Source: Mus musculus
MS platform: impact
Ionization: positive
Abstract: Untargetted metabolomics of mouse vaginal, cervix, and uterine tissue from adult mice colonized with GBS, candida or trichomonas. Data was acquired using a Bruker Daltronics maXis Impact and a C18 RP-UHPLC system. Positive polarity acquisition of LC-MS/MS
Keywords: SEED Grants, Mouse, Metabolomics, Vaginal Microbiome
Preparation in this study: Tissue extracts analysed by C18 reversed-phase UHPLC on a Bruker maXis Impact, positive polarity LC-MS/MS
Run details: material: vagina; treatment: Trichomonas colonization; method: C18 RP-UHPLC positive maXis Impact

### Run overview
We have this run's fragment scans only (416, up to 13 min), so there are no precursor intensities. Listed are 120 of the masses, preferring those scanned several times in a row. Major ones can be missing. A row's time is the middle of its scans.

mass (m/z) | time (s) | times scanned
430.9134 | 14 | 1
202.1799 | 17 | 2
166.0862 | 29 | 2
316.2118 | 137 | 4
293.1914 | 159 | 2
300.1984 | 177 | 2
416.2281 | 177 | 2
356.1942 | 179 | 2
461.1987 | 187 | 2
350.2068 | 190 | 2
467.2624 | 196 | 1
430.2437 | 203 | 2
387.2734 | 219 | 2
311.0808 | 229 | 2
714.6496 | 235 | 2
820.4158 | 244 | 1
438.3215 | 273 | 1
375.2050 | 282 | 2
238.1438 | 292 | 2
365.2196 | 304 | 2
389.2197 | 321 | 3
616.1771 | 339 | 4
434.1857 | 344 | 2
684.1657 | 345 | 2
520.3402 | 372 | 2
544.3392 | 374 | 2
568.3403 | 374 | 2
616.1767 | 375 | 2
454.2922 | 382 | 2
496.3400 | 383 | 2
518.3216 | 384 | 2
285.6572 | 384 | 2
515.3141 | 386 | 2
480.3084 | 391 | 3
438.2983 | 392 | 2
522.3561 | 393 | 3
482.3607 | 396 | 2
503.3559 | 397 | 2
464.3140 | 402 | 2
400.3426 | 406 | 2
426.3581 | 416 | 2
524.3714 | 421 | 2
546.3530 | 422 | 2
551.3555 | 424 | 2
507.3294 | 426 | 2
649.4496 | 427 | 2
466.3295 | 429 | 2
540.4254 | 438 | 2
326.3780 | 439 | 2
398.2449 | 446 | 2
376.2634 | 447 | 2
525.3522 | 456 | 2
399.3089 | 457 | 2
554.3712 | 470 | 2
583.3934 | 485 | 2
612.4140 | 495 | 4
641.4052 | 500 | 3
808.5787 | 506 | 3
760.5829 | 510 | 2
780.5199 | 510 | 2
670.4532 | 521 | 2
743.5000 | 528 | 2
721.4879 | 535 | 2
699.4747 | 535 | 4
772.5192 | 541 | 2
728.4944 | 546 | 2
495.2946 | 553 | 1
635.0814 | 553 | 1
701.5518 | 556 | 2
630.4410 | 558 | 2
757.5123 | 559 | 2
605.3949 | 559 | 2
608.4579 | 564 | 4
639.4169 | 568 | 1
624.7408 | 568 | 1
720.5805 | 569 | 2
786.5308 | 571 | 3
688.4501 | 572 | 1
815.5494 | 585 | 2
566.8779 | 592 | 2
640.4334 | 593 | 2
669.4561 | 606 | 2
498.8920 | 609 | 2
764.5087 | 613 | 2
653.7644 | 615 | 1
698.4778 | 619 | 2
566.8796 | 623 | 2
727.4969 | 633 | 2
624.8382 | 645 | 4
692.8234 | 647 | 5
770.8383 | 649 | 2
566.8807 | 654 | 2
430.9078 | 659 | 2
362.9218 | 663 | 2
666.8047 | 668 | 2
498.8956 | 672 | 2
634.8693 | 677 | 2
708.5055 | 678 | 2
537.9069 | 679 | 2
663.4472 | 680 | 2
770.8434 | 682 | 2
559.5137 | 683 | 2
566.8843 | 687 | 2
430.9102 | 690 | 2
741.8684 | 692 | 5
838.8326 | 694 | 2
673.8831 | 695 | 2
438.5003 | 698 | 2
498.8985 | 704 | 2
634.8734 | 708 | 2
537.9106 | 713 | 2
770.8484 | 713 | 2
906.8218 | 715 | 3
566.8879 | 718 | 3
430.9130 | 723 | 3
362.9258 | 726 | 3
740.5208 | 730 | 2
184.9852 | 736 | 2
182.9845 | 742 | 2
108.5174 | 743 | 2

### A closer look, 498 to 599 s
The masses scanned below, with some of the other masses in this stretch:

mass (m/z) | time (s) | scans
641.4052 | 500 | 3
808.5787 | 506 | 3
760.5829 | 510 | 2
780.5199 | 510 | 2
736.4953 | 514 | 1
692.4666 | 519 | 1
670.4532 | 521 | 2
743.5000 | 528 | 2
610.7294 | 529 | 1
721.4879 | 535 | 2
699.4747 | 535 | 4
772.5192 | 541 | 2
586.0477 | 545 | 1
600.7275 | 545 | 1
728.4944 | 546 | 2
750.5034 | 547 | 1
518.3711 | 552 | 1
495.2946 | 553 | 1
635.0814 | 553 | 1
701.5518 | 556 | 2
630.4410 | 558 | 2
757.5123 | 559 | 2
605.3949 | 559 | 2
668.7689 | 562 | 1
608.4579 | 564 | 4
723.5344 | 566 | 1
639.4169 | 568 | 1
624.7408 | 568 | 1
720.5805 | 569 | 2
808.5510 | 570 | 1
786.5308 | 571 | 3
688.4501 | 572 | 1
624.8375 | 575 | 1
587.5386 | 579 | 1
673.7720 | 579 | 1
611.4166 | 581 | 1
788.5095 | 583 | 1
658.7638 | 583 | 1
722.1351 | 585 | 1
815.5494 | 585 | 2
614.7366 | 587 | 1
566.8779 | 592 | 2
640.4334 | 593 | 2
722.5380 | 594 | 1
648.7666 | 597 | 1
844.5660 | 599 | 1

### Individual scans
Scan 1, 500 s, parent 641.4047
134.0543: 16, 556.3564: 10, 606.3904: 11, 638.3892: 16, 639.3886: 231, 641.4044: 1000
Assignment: Best ion formula, uncertain: C36H58NaO8+. This scan alone may not settle the call.

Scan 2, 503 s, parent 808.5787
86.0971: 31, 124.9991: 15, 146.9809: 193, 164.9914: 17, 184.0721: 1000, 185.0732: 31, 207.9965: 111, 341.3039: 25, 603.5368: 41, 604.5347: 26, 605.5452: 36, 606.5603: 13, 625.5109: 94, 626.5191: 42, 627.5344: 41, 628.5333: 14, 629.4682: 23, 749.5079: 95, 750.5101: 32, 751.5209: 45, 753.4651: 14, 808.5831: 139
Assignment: Best ion formula, uncertain: C46H81NO8P+. The selected precursor is its M+2 isotope peak. Estimated probability 0.63.

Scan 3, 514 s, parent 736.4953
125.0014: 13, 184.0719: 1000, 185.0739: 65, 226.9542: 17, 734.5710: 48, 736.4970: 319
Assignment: Best ion formula, uncertain: C41H71NO8P+. This scan alone may not settle the call.

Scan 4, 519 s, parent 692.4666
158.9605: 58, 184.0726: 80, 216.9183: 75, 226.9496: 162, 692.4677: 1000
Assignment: Best ion formula, uncertain: C39H67NO7P+. This scan alone may not settle the call.

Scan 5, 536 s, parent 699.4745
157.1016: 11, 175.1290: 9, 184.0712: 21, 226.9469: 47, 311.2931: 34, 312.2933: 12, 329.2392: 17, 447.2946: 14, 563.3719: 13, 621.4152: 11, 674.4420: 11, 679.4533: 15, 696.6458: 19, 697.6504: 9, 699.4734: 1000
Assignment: Best ion formula, uncertain: C37H68N2O8P+. This scan alone may not settle the call.

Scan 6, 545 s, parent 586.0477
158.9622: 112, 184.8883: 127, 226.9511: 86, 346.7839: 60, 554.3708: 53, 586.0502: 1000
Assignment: Likely inorganic or metal-containing ion. Estimated probability 0.65.

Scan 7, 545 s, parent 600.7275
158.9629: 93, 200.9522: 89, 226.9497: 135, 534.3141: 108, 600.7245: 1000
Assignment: Likely inorganic or metal-containing ion. Estimated probability 0.65.

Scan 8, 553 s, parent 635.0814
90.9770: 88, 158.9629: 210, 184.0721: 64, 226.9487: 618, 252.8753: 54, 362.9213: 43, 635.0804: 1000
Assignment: Likely inorganic or metal-containing ion. Estimated probability 0.80.

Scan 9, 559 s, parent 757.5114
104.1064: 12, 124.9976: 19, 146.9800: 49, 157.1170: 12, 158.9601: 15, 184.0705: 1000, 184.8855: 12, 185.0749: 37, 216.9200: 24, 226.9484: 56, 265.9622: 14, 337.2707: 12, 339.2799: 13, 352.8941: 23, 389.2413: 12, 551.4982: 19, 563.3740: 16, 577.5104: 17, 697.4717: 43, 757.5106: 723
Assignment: Best ion formula, uncertain: C40H74N2O9P+. This scan alone may not settle the call.

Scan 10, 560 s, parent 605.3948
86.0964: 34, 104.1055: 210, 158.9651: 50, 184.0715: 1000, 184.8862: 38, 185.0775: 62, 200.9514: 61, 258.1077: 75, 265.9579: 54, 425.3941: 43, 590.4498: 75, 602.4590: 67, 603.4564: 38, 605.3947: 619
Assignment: Best ion formula, uncertain: C30H58N2O8P+. This scan alone may not settle the call.

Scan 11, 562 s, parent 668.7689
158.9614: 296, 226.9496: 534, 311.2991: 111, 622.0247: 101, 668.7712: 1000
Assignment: Likely inorganic or metal-containing ion. Estimated probability 0.65.

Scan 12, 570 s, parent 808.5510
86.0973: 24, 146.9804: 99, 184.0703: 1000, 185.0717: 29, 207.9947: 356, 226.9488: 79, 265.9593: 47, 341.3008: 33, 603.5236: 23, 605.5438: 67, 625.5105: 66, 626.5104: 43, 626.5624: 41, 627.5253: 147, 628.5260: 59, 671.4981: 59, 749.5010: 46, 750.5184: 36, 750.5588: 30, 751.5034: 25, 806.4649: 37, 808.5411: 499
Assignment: Best ion formula, uncertain: C45H79NO9P+.

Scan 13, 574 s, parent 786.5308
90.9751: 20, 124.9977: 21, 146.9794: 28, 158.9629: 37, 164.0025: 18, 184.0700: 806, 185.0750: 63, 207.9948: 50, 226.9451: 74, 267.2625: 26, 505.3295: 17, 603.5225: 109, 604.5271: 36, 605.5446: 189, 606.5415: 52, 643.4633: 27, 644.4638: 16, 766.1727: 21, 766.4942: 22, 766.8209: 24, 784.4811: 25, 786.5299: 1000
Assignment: Best ion formula, uncertain: C42H77NO10P+.

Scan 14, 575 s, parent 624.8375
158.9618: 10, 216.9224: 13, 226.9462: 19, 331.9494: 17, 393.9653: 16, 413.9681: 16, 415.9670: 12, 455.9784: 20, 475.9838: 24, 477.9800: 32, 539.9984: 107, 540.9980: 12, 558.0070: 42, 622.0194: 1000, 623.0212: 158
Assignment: Likely inorganic or metal-containing ion. This scan alone may not settle the call. Estimated probability 0.78.

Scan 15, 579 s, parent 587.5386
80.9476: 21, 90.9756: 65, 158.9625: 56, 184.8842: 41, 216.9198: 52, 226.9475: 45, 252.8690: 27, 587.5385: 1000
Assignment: Likely inorganic or metal-containing ion. Estimated probability 0.80.

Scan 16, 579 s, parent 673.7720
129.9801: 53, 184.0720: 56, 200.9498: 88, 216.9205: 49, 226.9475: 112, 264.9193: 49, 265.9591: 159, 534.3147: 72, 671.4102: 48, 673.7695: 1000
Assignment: Likely inorganic or metal-containing ion. Estimated probability 0.80.

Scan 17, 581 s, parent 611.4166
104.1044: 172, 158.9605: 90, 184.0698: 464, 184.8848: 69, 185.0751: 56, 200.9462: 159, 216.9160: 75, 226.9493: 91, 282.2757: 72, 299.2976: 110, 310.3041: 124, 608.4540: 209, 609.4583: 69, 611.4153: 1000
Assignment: Best ion formula, uncertain: C33H60N2O6P+. This scan alone may not settle the call.

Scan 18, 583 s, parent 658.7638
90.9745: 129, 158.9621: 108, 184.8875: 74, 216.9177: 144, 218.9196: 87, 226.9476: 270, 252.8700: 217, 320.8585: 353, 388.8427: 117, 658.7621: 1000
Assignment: Likely inorganic or metal-containing ion. Estimated probability 0.80.

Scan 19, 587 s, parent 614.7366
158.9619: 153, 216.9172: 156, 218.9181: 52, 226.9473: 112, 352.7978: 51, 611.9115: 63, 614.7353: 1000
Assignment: Likely inorganic or metal-containing ion. Estimated probability 0.80.

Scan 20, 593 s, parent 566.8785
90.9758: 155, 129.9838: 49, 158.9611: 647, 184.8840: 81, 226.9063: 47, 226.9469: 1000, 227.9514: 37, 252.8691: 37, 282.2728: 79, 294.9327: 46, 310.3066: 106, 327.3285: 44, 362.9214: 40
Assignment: Likely inorganic or metal-containing ion. Estimated probability 0.80.

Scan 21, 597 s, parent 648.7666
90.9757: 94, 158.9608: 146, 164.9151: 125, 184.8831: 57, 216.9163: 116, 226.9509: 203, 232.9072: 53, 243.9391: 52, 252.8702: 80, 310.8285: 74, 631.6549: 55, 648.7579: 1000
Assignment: Likely inorganic or metal-containing ion. Estimated probability 0.80.

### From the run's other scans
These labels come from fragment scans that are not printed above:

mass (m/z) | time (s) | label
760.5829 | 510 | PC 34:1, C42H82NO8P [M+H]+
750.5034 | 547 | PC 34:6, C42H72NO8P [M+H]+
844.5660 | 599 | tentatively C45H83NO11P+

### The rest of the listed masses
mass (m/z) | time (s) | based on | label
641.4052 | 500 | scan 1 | tentatively C36H58NaO8+
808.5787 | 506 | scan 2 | perhaps an isotope peak of C46H81NO8P+
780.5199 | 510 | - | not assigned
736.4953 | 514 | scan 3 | tentatively C41H71NO8P+
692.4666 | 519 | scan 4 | tentatively C39H67NO7P+
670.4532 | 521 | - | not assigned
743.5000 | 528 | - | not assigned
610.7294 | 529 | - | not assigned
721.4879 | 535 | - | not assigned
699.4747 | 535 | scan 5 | tentatively C37H68N2O8P+
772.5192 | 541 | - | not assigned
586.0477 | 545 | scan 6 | probably an inorganic or metal-containing ion
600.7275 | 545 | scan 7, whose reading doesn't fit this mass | not assigned
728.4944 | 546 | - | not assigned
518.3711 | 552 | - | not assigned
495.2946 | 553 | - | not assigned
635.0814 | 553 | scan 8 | probably an inorganic or metal-containing ion
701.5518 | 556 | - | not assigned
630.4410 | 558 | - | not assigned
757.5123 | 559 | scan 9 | tentatively C40H74N2O9P+
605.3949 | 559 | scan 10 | tentatively C30H58N2O8P+
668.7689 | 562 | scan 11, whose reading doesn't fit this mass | not assigned
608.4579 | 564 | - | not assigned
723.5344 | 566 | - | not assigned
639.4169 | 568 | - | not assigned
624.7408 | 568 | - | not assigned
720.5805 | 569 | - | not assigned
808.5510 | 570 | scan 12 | tentatively C45H79NO9P+
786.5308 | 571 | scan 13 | tentatively C42H77NO10P+
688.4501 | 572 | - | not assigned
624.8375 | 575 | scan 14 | probably an inorganic or metal-containing ion
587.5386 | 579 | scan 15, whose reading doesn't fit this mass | not assigned
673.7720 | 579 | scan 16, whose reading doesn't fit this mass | not assigned
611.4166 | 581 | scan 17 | tentatively C33H60N2O6P+
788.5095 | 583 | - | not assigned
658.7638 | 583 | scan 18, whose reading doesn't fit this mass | not assigned
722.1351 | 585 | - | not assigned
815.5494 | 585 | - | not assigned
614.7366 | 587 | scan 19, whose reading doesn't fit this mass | not assigned
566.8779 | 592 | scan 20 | probably an inorganic or metal-containing ion
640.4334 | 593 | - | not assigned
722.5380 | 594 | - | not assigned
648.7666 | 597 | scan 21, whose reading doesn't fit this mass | not assigned